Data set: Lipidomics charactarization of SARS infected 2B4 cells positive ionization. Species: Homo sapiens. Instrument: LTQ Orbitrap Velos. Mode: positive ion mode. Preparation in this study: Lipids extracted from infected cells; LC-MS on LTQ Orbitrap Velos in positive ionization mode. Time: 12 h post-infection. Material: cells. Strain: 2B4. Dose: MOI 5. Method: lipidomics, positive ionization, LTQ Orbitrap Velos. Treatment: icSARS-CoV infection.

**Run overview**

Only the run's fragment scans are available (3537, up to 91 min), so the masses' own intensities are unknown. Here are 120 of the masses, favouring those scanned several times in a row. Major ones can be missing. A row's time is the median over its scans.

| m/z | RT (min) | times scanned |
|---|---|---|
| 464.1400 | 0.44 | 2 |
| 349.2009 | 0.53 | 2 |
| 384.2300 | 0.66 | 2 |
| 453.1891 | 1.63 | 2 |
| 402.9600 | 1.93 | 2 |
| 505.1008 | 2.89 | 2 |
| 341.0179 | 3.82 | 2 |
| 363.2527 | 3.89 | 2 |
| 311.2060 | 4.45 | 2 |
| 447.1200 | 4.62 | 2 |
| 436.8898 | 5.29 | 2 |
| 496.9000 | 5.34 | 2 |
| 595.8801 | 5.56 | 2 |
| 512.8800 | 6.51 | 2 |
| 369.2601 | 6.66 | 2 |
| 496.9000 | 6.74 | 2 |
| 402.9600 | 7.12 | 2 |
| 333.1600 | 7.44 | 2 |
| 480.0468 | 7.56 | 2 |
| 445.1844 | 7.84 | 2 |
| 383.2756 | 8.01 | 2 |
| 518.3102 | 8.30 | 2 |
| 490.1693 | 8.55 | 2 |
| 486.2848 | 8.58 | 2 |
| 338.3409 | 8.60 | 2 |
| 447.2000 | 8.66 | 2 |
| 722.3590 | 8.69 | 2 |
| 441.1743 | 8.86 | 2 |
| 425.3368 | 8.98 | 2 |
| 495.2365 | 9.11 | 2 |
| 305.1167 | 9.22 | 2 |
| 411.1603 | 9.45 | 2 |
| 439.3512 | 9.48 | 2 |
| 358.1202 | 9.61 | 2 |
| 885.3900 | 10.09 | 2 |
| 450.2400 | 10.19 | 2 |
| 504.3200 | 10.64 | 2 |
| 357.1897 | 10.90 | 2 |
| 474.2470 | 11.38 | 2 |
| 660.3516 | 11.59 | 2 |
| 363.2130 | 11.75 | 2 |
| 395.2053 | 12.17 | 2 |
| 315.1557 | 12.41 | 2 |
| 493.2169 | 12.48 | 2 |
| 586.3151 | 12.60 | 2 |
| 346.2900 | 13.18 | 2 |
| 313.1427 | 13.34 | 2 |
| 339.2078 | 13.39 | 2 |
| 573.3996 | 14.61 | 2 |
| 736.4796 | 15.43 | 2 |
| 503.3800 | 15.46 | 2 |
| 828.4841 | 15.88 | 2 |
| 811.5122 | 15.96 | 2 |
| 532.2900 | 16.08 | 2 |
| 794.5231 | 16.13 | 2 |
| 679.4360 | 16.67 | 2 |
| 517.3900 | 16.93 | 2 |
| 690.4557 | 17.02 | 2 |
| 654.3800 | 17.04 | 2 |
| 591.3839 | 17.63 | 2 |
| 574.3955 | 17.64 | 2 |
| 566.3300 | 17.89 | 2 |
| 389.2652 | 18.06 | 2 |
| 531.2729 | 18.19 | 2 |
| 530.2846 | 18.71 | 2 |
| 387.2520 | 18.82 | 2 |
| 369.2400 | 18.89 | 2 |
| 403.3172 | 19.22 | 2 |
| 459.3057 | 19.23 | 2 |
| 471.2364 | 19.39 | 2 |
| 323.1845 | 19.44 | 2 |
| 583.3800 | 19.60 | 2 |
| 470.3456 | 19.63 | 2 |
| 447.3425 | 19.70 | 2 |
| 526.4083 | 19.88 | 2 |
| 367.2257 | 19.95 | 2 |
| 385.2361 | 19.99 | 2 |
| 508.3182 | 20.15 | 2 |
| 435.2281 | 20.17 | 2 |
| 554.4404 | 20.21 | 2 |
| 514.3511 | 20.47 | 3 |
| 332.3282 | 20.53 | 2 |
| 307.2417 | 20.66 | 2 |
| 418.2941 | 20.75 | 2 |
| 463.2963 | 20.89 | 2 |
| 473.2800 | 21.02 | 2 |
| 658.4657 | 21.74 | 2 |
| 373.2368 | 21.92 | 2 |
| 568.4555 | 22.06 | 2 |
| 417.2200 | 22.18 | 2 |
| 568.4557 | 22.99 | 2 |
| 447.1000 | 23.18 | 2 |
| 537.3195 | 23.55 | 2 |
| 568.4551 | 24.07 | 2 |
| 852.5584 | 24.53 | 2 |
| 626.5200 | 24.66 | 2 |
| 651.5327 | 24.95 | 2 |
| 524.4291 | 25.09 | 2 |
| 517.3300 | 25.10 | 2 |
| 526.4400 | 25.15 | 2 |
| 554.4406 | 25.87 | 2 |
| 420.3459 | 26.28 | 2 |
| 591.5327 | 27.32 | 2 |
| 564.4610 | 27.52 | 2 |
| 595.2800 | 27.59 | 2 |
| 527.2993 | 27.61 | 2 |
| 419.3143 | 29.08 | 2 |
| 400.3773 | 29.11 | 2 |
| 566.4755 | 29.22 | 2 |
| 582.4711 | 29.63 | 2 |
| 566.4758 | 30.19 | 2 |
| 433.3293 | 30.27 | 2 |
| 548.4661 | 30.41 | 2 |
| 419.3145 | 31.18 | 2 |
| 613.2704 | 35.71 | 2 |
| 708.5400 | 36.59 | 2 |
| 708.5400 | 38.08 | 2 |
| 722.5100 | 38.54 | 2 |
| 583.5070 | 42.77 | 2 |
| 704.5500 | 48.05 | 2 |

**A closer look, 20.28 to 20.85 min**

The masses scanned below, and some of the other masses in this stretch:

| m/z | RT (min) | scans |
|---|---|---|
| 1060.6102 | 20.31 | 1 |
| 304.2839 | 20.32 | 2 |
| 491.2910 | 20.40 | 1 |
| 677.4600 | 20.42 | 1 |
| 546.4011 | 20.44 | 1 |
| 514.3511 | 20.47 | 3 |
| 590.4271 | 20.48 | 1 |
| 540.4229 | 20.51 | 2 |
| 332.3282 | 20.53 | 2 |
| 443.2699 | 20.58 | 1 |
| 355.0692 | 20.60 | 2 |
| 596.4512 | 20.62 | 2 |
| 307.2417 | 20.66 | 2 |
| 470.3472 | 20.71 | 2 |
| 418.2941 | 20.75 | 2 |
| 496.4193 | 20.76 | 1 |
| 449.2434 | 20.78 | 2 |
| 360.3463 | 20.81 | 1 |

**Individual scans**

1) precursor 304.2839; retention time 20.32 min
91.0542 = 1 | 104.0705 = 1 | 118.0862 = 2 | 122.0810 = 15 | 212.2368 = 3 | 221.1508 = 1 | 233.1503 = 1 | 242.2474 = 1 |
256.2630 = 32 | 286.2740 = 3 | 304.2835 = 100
[M+H]+ of C17H37NO3; a weak lead is N,N-bis(2-hydroxyethyl)tridecan-1-amine oxide, CCCCCCCCCCCCC[N+]([O-])(CCO)CCO or something close to it. Class: Organonitrogen compounds.
Possible structures for C17H37NO3 [M+H]+ (probability):
N,N-bis(2-hydroxyethyl)tridecan-1-amine oxide, CCCCCCCCCCCCC[N+]([O-])(CCO)CCO (0.39)
other (0.61)
Fragment ions:
91.0542: C7H7+
118.0862: C5H12NO2+ (C12H26O lost)
122.0810: C4H12NO3+ (C13H26 lost)
212.2368: C14H30N+ (C3H8O3 lost)
256.2630: C16H34NO+ (CH4O2 lost)
286.2740: C17H36NO2+ (H2O lost)
304.2835: precursor

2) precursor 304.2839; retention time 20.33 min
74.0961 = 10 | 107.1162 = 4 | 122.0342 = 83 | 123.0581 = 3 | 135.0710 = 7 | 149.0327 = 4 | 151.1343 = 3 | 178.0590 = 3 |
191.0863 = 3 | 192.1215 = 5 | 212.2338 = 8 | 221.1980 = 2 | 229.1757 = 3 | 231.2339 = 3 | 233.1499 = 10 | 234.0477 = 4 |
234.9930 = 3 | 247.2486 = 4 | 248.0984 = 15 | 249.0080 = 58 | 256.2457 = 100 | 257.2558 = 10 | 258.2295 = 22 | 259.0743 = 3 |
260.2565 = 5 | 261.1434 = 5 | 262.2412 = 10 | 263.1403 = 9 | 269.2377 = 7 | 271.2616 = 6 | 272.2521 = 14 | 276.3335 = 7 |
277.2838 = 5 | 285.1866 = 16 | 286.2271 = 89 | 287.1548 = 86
Ion formula probably C17H38NO3+. This scan alone may not settle the call. Some main peaks are unassigned, so the spectrum may be mixed.

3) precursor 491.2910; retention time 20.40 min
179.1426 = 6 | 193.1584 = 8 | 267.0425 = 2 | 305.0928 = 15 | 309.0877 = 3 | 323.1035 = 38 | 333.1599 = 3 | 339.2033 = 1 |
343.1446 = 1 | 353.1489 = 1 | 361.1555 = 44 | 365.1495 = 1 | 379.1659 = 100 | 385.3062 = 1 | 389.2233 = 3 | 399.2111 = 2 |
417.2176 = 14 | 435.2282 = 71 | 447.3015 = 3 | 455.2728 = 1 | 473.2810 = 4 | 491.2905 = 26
C28H44O5P+; most likely C28H43O5P as [M+H]+. No structure assigned.
Fragment ions:
179.1426: C12H19O+
193.1584: C13H21O+
305.0928: C16H18O4P+ (C12H26O lost)
323.1035: C16H20O5P+ (C12H24 lost)
361.1555: C20H26O4P+ (C8H18O lost)
379.1659: C20H28O5P+ (C8H16 lost)
417.2176: C24H34O4P+ (C4H10O lost)
435.2282: C24H36O5P+ (C4H8 lost)
473.2810: C28H42O4P+ (H2O lost)
491.2905: precursor

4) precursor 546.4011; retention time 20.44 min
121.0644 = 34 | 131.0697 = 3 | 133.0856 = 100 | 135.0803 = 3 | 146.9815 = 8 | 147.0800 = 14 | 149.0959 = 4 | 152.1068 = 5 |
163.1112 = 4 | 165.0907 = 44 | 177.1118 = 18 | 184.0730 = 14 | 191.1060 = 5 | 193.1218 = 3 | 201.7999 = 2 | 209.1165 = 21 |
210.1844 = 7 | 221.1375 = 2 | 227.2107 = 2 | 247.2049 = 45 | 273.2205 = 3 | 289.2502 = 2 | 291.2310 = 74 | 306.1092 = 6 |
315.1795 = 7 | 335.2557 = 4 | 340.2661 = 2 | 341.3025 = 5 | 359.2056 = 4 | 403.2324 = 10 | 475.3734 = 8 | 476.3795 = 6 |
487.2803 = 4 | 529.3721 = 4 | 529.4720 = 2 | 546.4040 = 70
[M+NH4]+ of C29H52O8; a weak lead is CCCCCCCCCc1ccc(OCCOCCOCCOCCOCCOCCOCCO)cc1 or something close to it.
Possible structures for C29H52O8 [M+NH4]+ (probability):
CCCCCCCCCc1ccc(OCCOCCOCCOCCOCCOCCOCCO)cc1 (0.11)
CCCCCCC(C)(C)c1ccc(OCCOCCOCCOCCOCCOCCOCCO)cc1 (0.11)
other (0.78)
Fragment ions:
121.0644: C8H9O+
147.0800: C10H11O+
149.0959: C10H13O+
152.1068: C9H14NO+
163.1112: C11H15O+
165.0907: C10H13O2+
191.1060: C12H15O2+
209.1165: C12H17O3+
210.1844: C13H24NO+
247.2049: C17H27O+
291.2310: C19H31O2+
315.1795: C16H27O6+
341.3025: C21H41O3+
403.2324: C20H35O8+ (C9H21N lost)
546.4040: precursor

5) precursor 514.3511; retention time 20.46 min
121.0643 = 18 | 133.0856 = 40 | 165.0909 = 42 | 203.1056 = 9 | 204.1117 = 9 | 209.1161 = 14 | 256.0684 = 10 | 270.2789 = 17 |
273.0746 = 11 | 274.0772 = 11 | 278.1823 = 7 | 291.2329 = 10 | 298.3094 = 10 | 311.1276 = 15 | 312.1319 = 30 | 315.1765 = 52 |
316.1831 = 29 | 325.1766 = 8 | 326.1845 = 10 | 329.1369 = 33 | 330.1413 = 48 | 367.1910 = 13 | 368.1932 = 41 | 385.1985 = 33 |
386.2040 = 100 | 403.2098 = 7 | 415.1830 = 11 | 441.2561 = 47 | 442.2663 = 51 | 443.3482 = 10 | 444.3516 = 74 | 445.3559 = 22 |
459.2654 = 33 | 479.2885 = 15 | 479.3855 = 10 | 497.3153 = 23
Ion formula probably C31H48NO5+. This scan alone may not settle the call. Some main peaks are unassigned, so the spectrum may be mixed.

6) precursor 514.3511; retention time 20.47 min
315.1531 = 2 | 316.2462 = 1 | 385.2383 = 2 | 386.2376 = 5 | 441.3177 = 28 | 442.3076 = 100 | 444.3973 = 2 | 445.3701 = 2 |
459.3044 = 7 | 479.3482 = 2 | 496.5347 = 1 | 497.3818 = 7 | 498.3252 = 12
Ion formula probably C31H48NO5+. This scan alone may not settle the call.
Fragment ions:
442.3076: C31H40NO+

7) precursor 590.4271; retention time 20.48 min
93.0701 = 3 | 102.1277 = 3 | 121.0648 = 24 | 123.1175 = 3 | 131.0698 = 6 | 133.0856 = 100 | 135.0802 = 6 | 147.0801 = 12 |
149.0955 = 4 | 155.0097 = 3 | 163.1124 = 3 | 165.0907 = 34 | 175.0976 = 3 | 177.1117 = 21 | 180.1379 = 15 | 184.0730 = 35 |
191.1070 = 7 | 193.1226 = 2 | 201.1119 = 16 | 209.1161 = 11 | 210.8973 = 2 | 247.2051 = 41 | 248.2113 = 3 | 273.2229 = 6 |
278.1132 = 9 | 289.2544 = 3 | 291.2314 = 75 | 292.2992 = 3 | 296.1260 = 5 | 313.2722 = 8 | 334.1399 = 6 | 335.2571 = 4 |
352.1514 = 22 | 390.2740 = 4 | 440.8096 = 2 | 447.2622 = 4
Ranked ion formulas (unconfirmed): C31H60NO9+, score 0.16. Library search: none.

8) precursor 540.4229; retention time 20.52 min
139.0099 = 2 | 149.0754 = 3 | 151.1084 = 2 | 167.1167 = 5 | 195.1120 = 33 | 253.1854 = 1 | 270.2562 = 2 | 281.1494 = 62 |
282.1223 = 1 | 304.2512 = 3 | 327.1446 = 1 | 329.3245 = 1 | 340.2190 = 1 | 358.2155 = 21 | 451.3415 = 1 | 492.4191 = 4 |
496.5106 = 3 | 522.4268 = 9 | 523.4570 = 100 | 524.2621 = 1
Ion formula probably C31H58NO6+. This scan alone may not settle the call. Some main peaks are unassigned, so the spectrum may be mixed.

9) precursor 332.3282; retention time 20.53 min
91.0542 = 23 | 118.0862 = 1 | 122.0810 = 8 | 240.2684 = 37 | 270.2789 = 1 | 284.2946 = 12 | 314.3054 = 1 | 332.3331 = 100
[M]+ of C23H42N; a weak lead is Benzyl-dimethyl-tetradecylammonium, CCCCCCCCCCCCCC[N+](C)(C)Cc1ccccc1 or something close to it. This scan alone may not settle the call.
Possible structures for C23H42N [M]+ (probability):
Benzyl-dimethyl-tetradecylammonium, CCCCCCCCCCCCCC[N+](C)(C)Cc1ccccc1 (0.33)
other (0.67)
Fragment ions:
91.0542: C7H7+
240.2684: C16H34N+ (C7H8 lost)
332.3331: precursor

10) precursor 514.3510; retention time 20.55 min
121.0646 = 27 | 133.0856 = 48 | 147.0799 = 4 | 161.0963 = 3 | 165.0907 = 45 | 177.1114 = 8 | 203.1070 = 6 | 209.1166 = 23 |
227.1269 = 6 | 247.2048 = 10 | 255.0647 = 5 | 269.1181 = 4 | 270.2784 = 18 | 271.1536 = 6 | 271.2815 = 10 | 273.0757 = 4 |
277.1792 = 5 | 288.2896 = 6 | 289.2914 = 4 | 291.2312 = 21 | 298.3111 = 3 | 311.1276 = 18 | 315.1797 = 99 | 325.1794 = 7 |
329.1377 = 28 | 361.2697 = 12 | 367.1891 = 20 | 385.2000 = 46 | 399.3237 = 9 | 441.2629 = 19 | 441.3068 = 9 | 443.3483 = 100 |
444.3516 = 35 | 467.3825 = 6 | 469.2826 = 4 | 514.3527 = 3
C31H48NO5+; most likely C31H44O5 as [M+NH4]+. No structure assigned.
Fragment ions:
121.0646: C8H9O+
147.0799: C10H11O+
165.0907: C10H13O2+
203.1070: C13H15O2+
209.1166: C12H17O3+
227.1269: C12H19O4+
247.2048: C17H27O+
255.0647: C15H11O4+
269.1181: C17H17O3+
270.2784: C17H36NO+
271.1536: C14H23O5+
277.1792: C17H25O3+
288.2896: C17H38NO2+
291.2312: C19H31O2+
325.1794: C21H25O3+ (C10H23NO2 lost)
329.1377: C19H21O5+ (C12H27N lost)
385.2000: C23H29O5+ (C8H19N lost)
399.3237: C27H43O2+ (C4H5NO3 lost)
441.2629: C27H37O5+ (C4H11N lost)
443.3483: C29H47O3+ (C2HNO2 lost)
514.3527: precursor

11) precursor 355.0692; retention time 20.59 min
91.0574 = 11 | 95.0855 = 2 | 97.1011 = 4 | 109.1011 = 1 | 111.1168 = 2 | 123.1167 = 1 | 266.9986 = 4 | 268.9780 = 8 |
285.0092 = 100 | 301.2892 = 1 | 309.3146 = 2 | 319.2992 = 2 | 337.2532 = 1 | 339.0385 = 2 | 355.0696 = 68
Reads as siloxane background ion.

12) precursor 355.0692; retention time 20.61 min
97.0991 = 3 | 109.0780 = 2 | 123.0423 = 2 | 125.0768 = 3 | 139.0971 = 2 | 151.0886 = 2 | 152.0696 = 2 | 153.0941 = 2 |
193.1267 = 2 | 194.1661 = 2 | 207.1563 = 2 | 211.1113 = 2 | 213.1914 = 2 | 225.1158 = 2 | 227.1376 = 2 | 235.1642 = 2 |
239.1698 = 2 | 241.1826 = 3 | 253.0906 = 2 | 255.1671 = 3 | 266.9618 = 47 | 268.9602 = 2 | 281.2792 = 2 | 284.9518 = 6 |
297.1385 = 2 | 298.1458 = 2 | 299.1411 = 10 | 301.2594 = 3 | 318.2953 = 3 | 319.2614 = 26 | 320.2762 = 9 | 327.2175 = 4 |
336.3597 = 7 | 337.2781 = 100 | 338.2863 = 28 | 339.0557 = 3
Reads as siloxane background ion. This scan alone may not settle the call.

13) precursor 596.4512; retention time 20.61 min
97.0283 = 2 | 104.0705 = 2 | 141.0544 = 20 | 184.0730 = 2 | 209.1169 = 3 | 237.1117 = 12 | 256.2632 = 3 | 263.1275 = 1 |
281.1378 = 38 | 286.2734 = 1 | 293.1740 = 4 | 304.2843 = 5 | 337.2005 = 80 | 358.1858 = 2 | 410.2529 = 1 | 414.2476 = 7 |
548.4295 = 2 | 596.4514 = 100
Ranked ion formulas (unconfirmed): C34H62NO7+, score 0.67. If C34H62NO7+: fragment formulas: 414.2476 C21H36NO7+, 337.2005 C19H29O5+, 304.2843 C17H38NO3+, 293.1740 C17H25O4+, 281.1378 C15H21O5+, 237.1117 C13H17O4+, 141.0544 C7H9O3+. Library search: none.

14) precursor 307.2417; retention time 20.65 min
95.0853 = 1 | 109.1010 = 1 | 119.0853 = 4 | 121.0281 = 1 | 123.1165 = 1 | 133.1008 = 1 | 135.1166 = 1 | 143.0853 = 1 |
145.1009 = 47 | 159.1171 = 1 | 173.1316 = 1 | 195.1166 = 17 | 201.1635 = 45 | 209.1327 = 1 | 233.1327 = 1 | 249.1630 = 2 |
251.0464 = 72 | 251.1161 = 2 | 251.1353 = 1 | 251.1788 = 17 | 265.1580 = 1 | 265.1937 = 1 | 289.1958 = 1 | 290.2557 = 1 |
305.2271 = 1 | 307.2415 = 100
Losses from the precursor: C4H8 to 251.1788. By mass alone: 145.1009 C11H13+. Formula: undetermined. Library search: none.

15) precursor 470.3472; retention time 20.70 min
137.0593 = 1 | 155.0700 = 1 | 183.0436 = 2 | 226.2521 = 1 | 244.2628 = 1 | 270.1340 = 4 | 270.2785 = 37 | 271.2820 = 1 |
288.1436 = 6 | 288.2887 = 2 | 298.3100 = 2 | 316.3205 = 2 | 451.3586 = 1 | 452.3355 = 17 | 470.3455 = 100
Ion formula probably C26H48NO6+. This scan alone may not settle the call.
Fragment ions:
183.0436: C12H7O2+
270.1340: C13H20NO5+
270.2785: C17H36NO+
288.1436: C13H22NO6+ (C13H26 lost)
288.2887: C17H38NO2+ (C9H10O4 lost)
298.3100: C19H40NO+ (C7H8O5 lost)
316.3205: C19H42NO2+ (C7H6O4 lost)
452.3355: C26H46NO5+ (H2O lost)
470.3455: precursor

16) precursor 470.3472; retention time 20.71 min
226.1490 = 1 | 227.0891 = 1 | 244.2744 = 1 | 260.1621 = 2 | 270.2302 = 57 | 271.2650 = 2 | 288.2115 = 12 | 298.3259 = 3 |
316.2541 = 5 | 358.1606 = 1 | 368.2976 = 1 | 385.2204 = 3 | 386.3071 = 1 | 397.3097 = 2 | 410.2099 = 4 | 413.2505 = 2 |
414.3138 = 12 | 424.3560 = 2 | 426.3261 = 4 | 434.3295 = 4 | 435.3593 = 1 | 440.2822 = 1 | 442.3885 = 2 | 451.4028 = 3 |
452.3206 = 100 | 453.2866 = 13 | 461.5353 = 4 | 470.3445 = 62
Ion formula probably C26H48NO6+. This scan alone may not settle the call. Some main peaks are unassigned, so the spectrum may be mixed.

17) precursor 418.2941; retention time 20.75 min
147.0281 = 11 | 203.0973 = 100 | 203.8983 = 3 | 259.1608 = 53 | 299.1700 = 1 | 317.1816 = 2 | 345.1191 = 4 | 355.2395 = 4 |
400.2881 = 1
The ion is C25H40NO4+. This scan alone may not settle the call. Some main peaks are unassigned, so the spectrum may be mixed.

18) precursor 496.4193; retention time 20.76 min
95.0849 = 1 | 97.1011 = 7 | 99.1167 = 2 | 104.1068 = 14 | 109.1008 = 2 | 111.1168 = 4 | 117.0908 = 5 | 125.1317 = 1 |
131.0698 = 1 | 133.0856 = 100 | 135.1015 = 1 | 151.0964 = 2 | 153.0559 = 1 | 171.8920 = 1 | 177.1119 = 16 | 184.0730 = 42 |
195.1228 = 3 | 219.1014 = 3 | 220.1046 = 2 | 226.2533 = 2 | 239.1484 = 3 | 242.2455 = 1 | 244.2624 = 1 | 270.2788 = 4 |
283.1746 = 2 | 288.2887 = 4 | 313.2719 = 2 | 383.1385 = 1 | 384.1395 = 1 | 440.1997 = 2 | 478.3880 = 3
By mass alone: 104.1068 C5H14NO+, 97.1011 C7H13+. Ranked ion formulas (unconfirmed): C30H55N3NaO+, score 0.17. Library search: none.

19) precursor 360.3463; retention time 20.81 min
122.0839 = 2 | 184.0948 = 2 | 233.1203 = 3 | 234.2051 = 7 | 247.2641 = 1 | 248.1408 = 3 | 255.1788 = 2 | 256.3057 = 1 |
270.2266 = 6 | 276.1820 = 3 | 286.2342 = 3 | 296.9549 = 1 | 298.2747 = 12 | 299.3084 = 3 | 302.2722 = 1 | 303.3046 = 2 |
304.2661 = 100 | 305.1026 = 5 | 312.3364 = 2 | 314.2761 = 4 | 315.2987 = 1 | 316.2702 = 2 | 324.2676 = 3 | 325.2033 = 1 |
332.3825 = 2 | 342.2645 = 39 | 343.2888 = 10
Ion formula probably C21H46NO3+. Some main peaks are unassigned, so the spectrum may be mixed.

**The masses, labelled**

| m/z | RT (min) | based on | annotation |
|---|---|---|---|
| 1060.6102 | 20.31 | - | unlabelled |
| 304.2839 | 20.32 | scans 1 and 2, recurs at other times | tentatively N,N-bis(2-hydroxyethyl)tridecan-1-amine oxide or an isomer, C17H37NO3 [M+H]+, usually a lab contaminant (perhaps background, or a peak's tail) |
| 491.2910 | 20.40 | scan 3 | probably C28H43O5P [M+H]+ |
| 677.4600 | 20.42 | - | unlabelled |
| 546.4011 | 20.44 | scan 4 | tentatively CCCCCCCCCc1ccc(OCCOCCOCCOCCOCCOCCOCCO)cc1 or an isomer, C29H52O8 [M+NH4]+, usually a lab contaminant |
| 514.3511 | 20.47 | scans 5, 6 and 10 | probably C31H44O5 [M+NH4]+ |
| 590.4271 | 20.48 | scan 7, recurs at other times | unlabelled (perhaps background, or a peak's tail) |
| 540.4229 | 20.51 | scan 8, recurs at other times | tentatively C31H58NO6+ (the spectrum may be mixed) (perhaps background, or a peak's tail) |
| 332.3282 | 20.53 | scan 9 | tentatively Benzyl-dimethyl-tetradecylammonium or an isomer, C23H42N [M]+, usually a lab contaminant |
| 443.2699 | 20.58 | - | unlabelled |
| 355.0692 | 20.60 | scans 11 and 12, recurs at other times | probably a siloxane background ion (perhaps background, or a peak's tail) |
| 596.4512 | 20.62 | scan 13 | unlabelled |
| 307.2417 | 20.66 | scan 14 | unlabelled |
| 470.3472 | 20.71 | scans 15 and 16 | tentatively C26H48NO6+ |
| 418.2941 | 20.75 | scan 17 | probably C25H40NO4+ (the spectrum may be mixed) |
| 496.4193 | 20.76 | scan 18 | unlabelled |
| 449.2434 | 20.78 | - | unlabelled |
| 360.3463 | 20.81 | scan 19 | tentatively C21H46NO3+ (the spectrum may be mixed) |